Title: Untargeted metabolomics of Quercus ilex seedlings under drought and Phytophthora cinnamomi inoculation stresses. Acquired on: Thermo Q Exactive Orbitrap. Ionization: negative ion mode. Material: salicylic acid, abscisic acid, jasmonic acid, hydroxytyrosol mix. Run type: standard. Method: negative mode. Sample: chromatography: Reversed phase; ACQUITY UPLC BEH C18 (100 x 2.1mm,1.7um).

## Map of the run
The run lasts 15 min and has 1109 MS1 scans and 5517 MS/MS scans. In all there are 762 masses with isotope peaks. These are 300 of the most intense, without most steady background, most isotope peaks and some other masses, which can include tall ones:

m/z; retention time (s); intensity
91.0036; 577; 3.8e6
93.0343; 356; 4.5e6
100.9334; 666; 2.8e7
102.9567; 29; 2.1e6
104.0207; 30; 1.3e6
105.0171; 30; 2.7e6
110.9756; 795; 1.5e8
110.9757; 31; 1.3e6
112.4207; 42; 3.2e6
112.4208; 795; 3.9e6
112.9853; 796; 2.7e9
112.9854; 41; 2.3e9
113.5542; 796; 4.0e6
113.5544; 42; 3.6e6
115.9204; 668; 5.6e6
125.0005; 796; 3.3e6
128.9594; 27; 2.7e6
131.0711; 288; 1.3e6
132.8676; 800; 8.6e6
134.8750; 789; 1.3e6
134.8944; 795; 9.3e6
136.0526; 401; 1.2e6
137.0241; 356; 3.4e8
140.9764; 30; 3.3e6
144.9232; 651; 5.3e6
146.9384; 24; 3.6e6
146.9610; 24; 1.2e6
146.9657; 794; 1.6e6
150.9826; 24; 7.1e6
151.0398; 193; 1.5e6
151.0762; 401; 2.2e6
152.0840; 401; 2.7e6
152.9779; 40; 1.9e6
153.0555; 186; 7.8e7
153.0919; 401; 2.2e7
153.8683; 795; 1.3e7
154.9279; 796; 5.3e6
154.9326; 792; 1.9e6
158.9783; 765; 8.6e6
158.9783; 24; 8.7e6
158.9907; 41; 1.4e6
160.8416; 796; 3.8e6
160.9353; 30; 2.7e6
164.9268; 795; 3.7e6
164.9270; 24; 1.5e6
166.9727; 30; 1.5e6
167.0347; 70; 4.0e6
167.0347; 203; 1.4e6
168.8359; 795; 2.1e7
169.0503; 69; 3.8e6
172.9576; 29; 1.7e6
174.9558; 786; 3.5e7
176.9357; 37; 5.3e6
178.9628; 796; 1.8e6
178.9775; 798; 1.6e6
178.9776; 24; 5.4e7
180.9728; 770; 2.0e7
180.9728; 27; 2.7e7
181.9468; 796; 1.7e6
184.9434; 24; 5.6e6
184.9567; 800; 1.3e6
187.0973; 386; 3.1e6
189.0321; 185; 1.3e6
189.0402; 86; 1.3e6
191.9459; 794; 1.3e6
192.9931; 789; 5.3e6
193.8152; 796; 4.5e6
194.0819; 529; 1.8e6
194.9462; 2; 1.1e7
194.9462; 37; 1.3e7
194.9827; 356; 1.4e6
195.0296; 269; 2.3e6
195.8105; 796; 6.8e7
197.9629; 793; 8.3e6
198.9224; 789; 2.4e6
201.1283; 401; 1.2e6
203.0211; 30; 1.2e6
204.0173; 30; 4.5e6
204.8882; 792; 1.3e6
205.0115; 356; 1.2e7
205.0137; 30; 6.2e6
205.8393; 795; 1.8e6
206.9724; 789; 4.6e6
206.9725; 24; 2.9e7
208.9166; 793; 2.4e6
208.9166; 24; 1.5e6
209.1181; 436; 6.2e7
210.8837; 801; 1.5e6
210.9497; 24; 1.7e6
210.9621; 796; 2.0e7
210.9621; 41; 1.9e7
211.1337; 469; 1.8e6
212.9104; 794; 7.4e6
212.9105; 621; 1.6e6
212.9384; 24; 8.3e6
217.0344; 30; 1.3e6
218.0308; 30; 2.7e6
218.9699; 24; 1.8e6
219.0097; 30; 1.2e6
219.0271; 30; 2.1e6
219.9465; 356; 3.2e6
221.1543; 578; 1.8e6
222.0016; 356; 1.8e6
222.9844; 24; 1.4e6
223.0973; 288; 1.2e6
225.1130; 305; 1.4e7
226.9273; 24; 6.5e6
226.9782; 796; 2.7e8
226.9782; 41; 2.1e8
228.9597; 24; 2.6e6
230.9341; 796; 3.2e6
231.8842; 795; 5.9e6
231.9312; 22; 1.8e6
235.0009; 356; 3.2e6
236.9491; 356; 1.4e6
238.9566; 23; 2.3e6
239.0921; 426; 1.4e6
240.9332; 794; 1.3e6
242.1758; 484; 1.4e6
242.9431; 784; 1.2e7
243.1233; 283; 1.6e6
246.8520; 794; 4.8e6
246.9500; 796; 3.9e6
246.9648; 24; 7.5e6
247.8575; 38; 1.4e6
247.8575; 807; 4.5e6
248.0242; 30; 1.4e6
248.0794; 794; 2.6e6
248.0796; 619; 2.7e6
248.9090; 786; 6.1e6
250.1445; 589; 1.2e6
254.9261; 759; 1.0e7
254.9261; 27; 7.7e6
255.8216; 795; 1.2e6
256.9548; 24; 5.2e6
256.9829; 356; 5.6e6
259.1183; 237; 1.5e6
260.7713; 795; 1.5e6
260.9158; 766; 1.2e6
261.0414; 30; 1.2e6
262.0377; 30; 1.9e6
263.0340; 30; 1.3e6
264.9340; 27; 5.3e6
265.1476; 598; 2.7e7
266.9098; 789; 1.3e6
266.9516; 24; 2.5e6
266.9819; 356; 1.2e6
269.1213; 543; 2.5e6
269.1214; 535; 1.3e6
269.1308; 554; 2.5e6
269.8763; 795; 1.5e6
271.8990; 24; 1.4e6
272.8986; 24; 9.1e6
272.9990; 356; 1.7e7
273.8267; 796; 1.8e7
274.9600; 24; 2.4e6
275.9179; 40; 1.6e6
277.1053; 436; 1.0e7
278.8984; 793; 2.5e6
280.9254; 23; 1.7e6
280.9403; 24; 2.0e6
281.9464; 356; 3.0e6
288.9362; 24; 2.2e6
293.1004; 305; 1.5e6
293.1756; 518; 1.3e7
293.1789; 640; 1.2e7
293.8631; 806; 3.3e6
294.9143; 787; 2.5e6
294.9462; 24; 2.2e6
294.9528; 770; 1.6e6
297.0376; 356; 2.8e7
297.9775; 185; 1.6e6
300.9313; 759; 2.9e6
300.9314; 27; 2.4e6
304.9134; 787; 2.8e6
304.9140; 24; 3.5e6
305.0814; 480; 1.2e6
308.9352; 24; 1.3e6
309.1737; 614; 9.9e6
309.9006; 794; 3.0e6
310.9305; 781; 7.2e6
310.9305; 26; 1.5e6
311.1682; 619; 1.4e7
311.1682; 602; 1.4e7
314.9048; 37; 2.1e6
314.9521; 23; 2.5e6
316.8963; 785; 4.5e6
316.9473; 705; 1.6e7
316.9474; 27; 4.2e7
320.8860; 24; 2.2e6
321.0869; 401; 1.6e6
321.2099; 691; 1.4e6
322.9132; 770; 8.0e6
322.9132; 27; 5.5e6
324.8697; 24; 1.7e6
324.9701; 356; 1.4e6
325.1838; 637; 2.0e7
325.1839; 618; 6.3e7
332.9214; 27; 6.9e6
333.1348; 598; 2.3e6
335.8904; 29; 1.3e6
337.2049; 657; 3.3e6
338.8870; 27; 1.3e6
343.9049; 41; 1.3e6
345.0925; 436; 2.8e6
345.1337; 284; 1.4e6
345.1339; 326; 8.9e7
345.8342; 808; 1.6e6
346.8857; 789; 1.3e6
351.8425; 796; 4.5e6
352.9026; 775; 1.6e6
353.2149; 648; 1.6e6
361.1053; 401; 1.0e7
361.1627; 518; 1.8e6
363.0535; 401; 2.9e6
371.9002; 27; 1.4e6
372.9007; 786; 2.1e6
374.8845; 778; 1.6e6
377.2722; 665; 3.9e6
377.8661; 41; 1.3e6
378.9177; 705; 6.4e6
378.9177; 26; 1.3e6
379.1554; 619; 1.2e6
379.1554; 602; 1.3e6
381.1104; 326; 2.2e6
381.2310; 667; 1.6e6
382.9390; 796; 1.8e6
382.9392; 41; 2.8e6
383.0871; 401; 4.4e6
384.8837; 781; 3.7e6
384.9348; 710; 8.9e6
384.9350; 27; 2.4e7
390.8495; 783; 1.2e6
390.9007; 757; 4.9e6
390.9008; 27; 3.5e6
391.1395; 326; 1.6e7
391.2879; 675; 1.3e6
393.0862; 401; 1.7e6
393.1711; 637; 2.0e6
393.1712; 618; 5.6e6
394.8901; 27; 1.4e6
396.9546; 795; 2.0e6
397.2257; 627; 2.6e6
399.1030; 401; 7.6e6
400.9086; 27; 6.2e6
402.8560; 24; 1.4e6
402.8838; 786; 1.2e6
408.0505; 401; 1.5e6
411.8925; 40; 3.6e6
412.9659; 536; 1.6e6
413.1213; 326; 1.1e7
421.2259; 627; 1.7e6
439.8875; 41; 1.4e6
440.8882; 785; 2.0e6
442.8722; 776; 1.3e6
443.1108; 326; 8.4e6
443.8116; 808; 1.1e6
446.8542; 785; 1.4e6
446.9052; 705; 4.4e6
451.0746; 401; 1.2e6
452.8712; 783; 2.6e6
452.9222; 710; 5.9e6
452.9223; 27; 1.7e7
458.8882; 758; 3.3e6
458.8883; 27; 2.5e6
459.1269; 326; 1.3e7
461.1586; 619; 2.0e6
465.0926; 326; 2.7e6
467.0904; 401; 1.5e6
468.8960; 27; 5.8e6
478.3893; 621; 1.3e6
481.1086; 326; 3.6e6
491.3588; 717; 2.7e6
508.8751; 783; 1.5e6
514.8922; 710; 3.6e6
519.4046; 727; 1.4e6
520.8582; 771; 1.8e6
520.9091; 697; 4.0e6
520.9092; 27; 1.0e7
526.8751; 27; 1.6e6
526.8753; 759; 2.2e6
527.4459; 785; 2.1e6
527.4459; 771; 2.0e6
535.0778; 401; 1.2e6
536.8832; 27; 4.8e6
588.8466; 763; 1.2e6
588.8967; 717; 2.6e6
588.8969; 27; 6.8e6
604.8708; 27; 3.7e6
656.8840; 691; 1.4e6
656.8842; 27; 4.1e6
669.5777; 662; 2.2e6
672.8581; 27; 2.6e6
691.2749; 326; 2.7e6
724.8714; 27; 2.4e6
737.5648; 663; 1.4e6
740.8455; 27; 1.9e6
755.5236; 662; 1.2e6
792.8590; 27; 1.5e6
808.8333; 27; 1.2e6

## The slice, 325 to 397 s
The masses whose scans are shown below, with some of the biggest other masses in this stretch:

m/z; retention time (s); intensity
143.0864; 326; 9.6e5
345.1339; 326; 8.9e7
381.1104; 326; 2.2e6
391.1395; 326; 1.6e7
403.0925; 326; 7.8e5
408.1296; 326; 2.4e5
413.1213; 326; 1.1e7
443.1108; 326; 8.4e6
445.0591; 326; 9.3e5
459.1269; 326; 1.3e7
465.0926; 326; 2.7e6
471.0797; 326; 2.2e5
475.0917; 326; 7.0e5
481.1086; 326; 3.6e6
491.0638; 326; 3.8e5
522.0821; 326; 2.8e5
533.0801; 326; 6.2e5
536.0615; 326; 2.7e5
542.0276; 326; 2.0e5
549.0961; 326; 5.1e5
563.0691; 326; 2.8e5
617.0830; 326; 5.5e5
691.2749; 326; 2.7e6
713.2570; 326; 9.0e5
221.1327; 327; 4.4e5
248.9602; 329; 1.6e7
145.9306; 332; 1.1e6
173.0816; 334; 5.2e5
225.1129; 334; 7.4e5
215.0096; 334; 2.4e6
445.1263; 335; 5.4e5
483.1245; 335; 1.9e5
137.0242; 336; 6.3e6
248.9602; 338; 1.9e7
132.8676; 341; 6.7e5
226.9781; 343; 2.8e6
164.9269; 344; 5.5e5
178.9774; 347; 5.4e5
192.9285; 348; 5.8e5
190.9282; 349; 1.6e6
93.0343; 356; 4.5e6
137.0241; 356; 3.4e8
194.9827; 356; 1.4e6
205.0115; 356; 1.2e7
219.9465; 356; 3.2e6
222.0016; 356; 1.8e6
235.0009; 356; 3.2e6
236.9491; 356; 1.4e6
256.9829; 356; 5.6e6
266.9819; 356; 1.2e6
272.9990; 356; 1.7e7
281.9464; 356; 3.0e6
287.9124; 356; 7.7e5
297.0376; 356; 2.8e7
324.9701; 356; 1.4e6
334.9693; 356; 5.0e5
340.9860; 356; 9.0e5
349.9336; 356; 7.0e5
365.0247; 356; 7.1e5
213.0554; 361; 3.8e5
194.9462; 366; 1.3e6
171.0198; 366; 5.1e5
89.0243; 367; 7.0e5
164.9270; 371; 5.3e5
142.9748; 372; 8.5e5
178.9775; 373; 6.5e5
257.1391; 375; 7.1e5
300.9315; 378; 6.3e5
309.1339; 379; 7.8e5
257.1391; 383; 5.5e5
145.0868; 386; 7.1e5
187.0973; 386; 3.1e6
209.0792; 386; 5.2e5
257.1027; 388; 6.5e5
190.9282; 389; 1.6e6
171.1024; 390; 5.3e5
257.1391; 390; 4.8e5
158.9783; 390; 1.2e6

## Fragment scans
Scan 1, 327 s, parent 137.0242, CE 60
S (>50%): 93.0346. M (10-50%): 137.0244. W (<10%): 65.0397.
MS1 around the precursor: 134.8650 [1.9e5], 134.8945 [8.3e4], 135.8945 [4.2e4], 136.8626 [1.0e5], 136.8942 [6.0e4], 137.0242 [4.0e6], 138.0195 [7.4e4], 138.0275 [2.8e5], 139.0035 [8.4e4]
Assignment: Likely formula C7H6O3 ([M-H]-, ion C7H5O3-). Confidence 0.91.
Structure candidates for C7H6O3 [M-H]-, most likely first:
  Salicylic acid, O=C(O)c1ccccc1O (0.40)
  4-Hydroxybenzoic acid, O=C(O)c1ccc(O)cc1 (0.13)
  5-oxocyclohexa-1,3-diene-1-carboxylic acid, O=C1C=CC=C(C(=O)O)C1 (0.04)
  something else (0.43)
Annotated peaks:
  m/z 93.0346 C6H5O-
  m/z 137.0244 C7H5O3- (precursor)

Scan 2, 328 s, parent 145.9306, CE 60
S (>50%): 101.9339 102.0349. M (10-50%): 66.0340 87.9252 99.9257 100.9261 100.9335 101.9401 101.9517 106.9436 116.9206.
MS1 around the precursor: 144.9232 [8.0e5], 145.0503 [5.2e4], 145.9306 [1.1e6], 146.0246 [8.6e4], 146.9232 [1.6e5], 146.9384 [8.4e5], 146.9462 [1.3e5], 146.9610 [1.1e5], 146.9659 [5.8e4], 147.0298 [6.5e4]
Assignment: Likely inorganic or metal-containing ion. Confidence 0.80.

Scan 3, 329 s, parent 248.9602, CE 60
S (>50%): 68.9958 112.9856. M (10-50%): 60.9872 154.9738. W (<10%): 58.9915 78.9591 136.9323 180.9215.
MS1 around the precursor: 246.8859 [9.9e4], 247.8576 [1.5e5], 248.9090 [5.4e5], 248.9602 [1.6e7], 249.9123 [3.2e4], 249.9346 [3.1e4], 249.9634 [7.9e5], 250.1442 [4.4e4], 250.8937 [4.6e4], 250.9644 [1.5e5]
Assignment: The ion is C4F6NaO4-. This ion alone may not settle the call. Confidence 0.96.
Annotated peaks:
  m/z 68.9958 CF3-
  m/z 112.9856 C2F3O2-
  m/z 154.9738 C2F4NaO2-

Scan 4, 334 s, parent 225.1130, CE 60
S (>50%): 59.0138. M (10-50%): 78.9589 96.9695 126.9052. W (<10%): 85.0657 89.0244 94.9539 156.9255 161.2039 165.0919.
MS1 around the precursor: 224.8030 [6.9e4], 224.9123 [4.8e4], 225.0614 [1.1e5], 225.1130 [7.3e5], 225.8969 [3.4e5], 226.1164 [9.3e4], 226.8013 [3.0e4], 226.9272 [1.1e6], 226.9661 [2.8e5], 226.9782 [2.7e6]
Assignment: Likely formula C12H18O4 ([M-H]-, ion C12H17O4-). Confidence 0.96.
Structure candidates for C12H18O4 [M-H]-, most likely first:
  12-hydroxyjasmonic acid, O=C(O)CC1CCC(=O)C1CC=CCCO (0.49)
  4'-hydroxyjasmonic acid, CC(O)C=CCC1C(=O)CCC1CC(=O)O (0.07)
  something else (0.44)
Annotated peaks:
  m/z 59.0138 C2H3O2-
  m/z 85.0657 C5H9O-
  m/z 89.0244 C3H5O3-
  m/z 165.0919 C10H13O2-

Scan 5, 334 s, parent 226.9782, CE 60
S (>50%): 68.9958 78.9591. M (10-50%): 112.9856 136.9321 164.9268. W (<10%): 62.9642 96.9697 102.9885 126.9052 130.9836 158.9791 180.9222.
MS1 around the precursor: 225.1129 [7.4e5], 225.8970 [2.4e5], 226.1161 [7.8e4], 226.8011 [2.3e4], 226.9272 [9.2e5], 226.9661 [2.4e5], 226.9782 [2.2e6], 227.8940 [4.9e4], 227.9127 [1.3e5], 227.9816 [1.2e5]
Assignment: The ion is C4HF6O4-. Confidence 0.98.
Annotated peaks:
  m/z 68.9958 CF3-
  m/z 112.9856 C2F3O2-

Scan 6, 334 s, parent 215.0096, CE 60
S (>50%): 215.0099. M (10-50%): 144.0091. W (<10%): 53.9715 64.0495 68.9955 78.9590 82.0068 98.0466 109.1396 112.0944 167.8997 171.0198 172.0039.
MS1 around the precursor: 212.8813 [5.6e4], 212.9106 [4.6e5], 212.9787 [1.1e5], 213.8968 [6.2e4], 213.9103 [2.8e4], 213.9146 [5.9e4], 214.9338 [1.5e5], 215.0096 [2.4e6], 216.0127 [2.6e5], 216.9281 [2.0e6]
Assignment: Likely formula C10H4N2O4 ([M-H]-, ion C10H3N2O4-). Confidence 0.99.
Structure candidates for C10H4N2O4 [M-H]-, most likely first:
  pyrrolo[3,4-f]isoindole-1,3,5,7-tetrone, O=c1[nH]c(=O)c2cc3c(=O)[nH]c(=O)c3cc12 (0.49)
  pyrrolo[3,4-e]isoindole-1,3,6,8-tetrone, O=c1[nH]c(=O)c2c1ccc1c(=O)[nH]c(=O)c12 (0.11)
  3,5-diiminofuro[3,4-f][2]benzofuran-1,7-dione, N=c1oc(=O)c2cc3c(=O)oc(=N)c3cc12 (0.04)
  something else (0.36)

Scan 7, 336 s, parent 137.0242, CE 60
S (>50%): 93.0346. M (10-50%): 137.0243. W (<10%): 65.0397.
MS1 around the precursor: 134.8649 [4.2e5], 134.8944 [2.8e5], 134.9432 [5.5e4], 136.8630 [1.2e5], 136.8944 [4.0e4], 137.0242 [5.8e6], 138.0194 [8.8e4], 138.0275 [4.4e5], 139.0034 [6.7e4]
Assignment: Likely formula C7H6O3 ([M-H]-, ion C7H5O3-). Confidence 0.91.
Structure candidates for C7H6O3 [M-H]-, most likely first:
  Salicylic acid, O=C(O)c1ccccc1O (0.40)
  4-Hydroxybenzoic acid, O=C(O)c1ccc(O)cc1 (0.13)
  5-oxocyclohexa-1,3-diene-1-carboxylic acid, O=C1C=CC=C(C(=O)O)C1 (0.04)
  something else (0.43)
Annotated peaks:
  m/z 93.0346 C6H5O-
  m/z 137.0243 C7H5O3- (precursor)

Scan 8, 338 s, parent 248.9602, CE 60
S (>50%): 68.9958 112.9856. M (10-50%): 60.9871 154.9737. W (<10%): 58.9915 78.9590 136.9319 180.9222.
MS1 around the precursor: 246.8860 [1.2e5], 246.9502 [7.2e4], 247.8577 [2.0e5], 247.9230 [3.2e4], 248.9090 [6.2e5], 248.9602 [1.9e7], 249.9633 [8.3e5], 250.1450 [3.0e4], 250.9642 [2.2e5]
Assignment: The ion is C4F6NaO4-. This ion alone may not settle the call. Confidence 0.96.
Annotated peaks:
  m/z 68.9958 CF3-
  m/z 112.9856 C2F3O2-
  m/z 154.9737 C2F4NaO2-

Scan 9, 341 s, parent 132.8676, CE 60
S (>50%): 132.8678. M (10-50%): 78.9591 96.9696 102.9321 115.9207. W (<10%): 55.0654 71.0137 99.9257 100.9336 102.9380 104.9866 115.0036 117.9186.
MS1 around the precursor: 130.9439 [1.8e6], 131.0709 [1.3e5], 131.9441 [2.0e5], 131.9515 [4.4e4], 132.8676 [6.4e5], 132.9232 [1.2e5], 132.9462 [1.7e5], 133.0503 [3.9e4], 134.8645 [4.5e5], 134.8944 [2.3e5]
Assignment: Formula: undetermined. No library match.

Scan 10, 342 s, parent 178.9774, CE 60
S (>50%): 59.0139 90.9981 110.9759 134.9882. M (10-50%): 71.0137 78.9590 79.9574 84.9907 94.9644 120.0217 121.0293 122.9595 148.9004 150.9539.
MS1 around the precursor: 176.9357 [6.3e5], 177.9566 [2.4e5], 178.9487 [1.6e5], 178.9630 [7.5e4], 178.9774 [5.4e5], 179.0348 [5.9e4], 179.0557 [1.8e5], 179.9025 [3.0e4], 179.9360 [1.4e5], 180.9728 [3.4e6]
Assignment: Neutral losses: CO2 to 134.9882. Formula: undetermined. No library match.

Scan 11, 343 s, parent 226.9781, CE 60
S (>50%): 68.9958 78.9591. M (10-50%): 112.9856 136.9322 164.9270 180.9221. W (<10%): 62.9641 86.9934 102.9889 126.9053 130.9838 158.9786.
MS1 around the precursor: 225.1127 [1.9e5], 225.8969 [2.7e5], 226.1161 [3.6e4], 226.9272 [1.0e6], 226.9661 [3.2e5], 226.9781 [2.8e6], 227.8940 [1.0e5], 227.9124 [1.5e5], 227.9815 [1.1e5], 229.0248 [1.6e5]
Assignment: The ion is C4HF6O4-. Confidence 0.98.
Annotated peaks:
  m/z 68.9958 CF3-
  m/z 112.9856 C2F3O2-

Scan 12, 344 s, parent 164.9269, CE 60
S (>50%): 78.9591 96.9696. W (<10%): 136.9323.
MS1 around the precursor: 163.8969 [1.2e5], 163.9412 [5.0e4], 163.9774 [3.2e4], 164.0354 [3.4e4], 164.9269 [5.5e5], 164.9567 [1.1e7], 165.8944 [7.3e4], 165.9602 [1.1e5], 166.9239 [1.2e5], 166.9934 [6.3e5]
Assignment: Likely inorganic or metal-containing ion. Confidence 0.80. The spectrum may be mixed.

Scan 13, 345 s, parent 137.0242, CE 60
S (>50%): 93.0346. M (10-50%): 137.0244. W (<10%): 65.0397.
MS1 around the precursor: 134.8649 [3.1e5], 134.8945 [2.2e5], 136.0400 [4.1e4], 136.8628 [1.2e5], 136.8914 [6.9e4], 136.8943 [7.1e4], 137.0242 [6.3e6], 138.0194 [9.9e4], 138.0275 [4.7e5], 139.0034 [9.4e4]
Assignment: Likely formula C7H6O3 ([M-H]-, ion C7H5O3-). Confidence 0.91.
Structure candidates for C7H6O3 [M-H]-, most likely first:
  Salicylic acid, O=C(O)c1ccccc1O (0.40)
  4-Hydroxybenzoic acid, O=C(O)c1ccc(O)cc1 (0.13)
  5-oxocyclohexa-1,3-diene-1-carboxylic acid, O=C1C=CC=C(C(=O)O)C1 (0.04)
  something else (0.43)
Annotated peaks:
  m/z 93.0346 C6H5O-
  m/z 137.0244 C7H5O3- (precursor)

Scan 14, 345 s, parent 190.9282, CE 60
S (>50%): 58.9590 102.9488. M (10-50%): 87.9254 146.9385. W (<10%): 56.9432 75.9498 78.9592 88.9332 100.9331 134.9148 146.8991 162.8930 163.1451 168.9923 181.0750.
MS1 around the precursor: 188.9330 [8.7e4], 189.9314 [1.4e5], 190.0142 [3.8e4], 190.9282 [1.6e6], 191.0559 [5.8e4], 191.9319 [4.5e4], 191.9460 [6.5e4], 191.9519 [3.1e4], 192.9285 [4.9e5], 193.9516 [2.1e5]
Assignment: Likely inorganic or metal-containing ion. Confidence 0.80.

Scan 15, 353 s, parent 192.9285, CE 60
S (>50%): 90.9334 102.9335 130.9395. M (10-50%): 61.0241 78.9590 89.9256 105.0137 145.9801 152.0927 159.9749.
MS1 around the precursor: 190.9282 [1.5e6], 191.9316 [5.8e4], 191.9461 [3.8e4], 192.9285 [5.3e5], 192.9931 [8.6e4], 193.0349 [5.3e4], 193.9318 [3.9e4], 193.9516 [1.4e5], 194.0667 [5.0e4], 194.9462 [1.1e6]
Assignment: Likely inorganic or metal-containing ion. Confidence 0.80.

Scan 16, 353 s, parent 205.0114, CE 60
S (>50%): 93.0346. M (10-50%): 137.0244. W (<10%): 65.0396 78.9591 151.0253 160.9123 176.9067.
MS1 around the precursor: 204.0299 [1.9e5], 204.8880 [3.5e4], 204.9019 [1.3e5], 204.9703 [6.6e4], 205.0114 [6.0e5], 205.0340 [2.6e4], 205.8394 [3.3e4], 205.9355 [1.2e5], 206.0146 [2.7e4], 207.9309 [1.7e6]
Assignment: The ion is C8H6NaO5-. This ion alone may not settle the call. Confidence 0.98.
Annotated peaks:
  m/z 93.0346 C6H5O-
  m/z 137.0244 C7H5O3-

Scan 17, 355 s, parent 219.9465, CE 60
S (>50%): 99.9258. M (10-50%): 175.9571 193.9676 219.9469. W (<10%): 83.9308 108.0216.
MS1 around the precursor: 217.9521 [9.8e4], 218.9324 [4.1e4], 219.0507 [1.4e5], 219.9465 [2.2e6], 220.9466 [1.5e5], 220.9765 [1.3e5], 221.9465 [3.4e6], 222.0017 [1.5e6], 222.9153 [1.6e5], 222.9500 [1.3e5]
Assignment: Likely inorganic or metal-containing ion. Confidence 0.65.

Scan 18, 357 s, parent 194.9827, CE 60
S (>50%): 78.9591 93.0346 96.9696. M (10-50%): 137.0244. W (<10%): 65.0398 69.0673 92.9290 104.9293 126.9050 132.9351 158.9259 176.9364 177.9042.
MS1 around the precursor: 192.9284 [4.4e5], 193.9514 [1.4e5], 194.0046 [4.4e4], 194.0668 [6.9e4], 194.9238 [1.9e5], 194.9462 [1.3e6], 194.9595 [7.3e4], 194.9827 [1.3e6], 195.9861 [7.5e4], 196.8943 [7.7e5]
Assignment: Likely inorganic or metal-containing ion. Confidence 0.65. The spectrum may be mixed.

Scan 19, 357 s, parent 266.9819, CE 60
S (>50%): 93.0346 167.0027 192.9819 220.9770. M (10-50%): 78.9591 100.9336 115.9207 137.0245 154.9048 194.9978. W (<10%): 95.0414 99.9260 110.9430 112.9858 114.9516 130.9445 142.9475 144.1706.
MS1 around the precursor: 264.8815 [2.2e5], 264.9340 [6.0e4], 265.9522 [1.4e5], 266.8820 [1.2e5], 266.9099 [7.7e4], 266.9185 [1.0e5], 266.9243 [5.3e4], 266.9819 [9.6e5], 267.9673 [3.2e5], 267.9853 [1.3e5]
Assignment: Likely inorganic or metal-containing ion. Confidence 0.80.

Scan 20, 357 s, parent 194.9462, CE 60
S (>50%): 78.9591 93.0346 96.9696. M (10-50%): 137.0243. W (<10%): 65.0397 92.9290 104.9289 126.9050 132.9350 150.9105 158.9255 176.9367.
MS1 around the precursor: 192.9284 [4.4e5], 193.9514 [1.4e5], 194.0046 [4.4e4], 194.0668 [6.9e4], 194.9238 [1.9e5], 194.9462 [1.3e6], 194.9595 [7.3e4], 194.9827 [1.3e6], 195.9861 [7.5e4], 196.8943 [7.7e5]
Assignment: Likely inorganic or metal-containing ion. Confidence 0.80. The spectrum may be mixed.

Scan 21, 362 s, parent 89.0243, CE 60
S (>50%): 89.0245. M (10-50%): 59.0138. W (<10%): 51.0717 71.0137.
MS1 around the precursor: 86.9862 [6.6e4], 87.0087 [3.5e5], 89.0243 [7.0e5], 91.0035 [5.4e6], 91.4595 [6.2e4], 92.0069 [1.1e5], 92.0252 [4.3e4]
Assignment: Likely formula C3H6O3 ([M-H]-, ion C3H5O3-). Confidence 0.90.
Structure candidates for C3H6O3 [M-H]-, most likely first:
  cyclopropane-1,1,2-triol, OC1CC1(O)O (0.26)
  Dihydroxyacetone, O=C(CO)CO (0.13)
  3-(hydroxymethyl)oxiran-2-ol, OCC1OC1O (0.10)
  something else (0.51)
Annotated peaks:
  m/z 59.0138 C2H3O2-
  m/z 71.0137 C3H3O2-
  m/z 89.0245 C3H5O3- (precursor)

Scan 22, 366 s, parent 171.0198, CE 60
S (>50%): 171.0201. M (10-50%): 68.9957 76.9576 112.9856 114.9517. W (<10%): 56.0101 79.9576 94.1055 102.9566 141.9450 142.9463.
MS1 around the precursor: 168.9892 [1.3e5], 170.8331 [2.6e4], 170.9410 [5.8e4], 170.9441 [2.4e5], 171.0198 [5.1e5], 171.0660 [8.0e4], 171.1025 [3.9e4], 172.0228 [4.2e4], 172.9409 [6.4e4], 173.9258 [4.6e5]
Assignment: The ion is C9H3N2O2-. Possibly formed in the source. Some main peaks are unassigned, so the spectrum may be mixed.

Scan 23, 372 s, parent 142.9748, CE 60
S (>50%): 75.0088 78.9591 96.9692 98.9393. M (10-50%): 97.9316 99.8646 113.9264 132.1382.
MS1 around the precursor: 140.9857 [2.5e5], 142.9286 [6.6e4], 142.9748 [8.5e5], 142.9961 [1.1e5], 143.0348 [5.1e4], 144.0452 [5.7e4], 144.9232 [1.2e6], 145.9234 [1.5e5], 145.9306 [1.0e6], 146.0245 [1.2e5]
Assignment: Tentative composition CH4O6P-.

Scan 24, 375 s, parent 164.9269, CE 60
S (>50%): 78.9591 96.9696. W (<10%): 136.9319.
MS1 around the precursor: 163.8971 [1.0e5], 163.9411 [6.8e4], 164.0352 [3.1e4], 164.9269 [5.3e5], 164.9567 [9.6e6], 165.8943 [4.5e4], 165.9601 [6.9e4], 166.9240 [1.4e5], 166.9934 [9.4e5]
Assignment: Likely inorganic or metal-containing ion. Confidence 0.80. The spectrum may be mixed.

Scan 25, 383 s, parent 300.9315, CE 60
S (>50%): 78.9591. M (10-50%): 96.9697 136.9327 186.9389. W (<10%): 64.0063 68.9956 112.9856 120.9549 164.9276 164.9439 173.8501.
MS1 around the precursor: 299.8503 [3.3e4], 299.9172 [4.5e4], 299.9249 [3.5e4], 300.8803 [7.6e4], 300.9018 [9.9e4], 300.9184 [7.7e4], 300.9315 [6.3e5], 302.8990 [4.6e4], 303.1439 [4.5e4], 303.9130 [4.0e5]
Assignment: Likely inorganic or metal-containing ion. Confidence 0.80.

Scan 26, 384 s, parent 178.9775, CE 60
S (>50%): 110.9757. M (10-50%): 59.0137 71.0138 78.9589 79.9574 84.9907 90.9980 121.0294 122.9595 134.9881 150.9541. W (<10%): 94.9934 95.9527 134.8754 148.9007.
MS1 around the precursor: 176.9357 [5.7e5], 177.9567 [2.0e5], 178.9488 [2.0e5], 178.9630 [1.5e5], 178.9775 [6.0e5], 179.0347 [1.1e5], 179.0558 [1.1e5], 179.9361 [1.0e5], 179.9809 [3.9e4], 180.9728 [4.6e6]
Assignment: Neutral losses: CO2 to 134.9881. Formula: undetermined. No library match.

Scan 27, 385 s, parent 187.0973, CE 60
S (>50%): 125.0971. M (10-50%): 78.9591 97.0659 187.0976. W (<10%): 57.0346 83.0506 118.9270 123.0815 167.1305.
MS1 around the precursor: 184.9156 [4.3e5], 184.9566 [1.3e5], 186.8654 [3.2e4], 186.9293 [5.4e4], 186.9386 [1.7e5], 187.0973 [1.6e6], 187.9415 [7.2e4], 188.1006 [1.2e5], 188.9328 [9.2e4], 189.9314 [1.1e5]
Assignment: Likely Azelaic acid, O=C(O)CCCCCCCC(=O)O (C9H16O4, [M-H]-). Confidence 0.89. Class: Fatty Acyls.
Structure candidates for C9H16O4 [M-H]-, most likely first:
  Azelaic acid, O=C(O)CCCCCCCC(=O)O (0.89)
  something else (0.11)
Annotated peaks:
  m/z 97.0659 C6H9O-
  m/z 123.0815 C8H11O-
  m/z 125.0971 C8H13O-
  m/z 187.0976 C9H15O4- (precursor)

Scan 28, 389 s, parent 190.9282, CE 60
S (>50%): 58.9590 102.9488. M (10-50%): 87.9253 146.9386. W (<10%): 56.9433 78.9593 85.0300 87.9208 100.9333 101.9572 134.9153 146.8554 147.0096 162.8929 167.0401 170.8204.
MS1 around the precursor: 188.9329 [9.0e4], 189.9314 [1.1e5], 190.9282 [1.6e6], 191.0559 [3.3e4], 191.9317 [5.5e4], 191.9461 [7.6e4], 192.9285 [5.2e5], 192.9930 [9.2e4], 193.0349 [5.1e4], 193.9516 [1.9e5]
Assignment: Likely inorganic or metal-containing ion. Confidence 0.80.

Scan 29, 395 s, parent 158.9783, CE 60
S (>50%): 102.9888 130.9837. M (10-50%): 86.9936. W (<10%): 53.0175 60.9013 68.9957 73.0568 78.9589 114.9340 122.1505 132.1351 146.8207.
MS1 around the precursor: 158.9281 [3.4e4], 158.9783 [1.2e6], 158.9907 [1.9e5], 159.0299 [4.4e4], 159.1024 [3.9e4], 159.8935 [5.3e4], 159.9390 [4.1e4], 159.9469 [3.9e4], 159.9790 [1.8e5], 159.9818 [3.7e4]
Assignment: Reads as magnesium adduct ion (MgC3H3O6-). Confidence 0.86.

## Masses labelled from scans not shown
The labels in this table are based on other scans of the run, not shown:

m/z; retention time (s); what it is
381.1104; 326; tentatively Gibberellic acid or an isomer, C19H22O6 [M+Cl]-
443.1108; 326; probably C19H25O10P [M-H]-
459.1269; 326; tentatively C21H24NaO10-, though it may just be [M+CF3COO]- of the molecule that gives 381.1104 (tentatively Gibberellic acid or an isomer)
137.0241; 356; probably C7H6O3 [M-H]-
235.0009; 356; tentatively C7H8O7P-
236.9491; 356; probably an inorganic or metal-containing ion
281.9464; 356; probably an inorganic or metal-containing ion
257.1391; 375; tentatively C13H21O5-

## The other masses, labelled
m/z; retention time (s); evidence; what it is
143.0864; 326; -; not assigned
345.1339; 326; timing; probably [M-H]- of the molecule that gives 381.1104 (tentatively Gibberellic acid or an isomer)
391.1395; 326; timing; probably [M+HCOO]- of the molecule that gives 381.1104 (tentatively Gibberellic acid or an isomer)
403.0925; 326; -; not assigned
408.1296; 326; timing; probably [M+NO3]- of the molecule that gives 381.1104 (tentatively Gibberellic acid or an isomer)
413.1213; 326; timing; probably [M-H+HCOONa]- of the molecule that gives 381.1104 (tentatively Gibberellic acid or an isomer)
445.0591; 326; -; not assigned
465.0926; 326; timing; probably [M+Na-2H]- of the molecule that gives 443.1108 (C19H25O10P)
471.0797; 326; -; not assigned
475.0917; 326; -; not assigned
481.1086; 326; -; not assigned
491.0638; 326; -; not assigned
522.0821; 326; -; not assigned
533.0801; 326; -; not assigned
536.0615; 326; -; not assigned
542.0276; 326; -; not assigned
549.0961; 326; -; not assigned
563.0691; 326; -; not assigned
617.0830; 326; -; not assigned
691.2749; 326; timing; probably [2M-H]- of the molecule that gives 381.1104 (tentatively Gibberellic acid or an isomer)
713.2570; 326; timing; probably [2M+Na-2H]- of the molecule that gives 381.1104 (tentatively Gibberellic acid or an isomer)
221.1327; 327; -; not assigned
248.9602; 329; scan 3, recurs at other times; probably C4F6NaO4- (perhaps background, or a peak's tail)
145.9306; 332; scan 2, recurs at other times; probably an inorganic or metal-containing ion (perhaps background, or a peak's tail)
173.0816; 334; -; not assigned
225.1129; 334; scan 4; probably C12H18O4 [M-H]-
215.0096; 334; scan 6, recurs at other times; probably C10H4N2O4 [M-H]- (perhaps background, or a peak's tail)
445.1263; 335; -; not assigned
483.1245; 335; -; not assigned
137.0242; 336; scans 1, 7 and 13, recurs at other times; probably C7H6O3 [M-H]- (perhaps background, or a peak's tail)
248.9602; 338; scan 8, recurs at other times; probably C4F6NaO4- (perhaps background, or a peak's tail)
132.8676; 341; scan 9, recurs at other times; not assigned (perhaps background, or a peak's tail)
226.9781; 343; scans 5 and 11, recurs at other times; C4HF6O4- (perhaps background, or a peak's tail)
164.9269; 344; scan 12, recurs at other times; probably an inorganic or metal-containing ion (perhaps background, or a peak's tail)
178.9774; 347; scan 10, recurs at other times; not assigned (perhaps background, or a peak's tail)
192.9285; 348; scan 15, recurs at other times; probably an inorganic or metal-containing ion (perhaps background, or a peak's tail)
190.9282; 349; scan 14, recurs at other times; probably an inorganic or metal-containing ion (perhaps background, or a peak's tail)
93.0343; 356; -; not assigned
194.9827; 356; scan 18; probably an inorganic or metal-containing ion
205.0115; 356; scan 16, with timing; probably [M-H+HCOONa]- of the molecule that gives 137.0241 (C7H6O3)
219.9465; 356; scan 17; probably an inorganic or metal-containing ion
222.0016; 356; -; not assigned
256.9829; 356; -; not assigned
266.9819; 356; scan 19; probably an inorganic or metal-containing ion
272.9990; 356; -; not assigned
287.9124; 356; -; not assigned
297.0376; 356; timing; probably [2M+Na-2H]- of the molecule that gives 137.0241 (C7H6O3)
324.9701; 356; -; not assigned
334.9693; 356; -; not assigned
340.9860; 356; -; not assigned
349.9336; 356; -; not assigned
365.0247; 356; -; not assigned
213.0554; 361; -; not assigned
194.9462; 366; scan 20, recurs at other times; probably an inorganic or metal-containing ion (perhaps background, or a peak's tail)
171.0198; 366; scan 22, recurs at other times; probably C9H3N2O2- (the spectrum may be mixed) (perhaps background, or a peak's tail)
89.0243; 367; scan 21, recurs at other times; probably C3H6O3 [M-H]- (perhaps background, or a peak's tail)
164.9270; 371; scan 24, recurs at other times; probably an inorganic or metal-containing ion (perhaps background, or a peak's tail)
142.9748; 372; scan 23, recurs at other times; tentatively CH4O6P- (perhaps background, or a peak's tail)
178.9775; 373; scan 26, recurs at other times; not assigned (perhaps background, or a peak's tail)
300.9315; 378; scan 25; probably an inorganic or metal-containing ion
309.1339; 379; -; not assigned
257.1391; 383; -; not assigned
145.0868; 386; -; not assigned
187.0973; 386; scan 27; likely Azelaic acid, C9H16O4 [M-H]-
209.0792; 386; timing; probably [M+Na-2H]- of the molecule that gives 187.0973 (likely Azelaic acid)
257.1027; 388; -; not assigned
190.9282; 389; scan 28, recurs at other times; probably an inorganic or metal-containing ion (perhaps background, or a peak's tail)
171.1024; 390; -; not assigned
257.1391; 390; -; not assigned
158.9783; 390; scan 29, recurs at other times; probably a magnesium adduct ion (perhaps background, or a peak's tail)

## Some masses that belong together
- At 326 s, 7 masses probably come from one molecule, tentatively Gibberellic acid or an isomer (C19H22O6): 381.1104 [M+Cl]-, 345.1339 [M-H]-, 391.1395 [M+HCOO]-, 408.1296 [M+NO3]-, 413.1213 [M-H+HCOONa]-, 691.2749 [2M-H]- and 713.2570 [2M+Na-2H]-.
- At 326 s, 2 masses probably come from one molecule, C19H25O10P: 443.1108 [M-H]- and 465.0926 [M+Na-2H]-.
- At 356 s, 3 masses probably come from one molecule, C7H6O3: 137.0241 [M-H]-, 205.0115 [M-H+HCOONa]- and 297.0376 [2M+Na-2H]-.
- At 386 s, 2 masses probably come from one molecule, likely Azelaic acid (C9H16O4): 187.0973 [M-H]- and 209.0792 [M+Na-2H]-.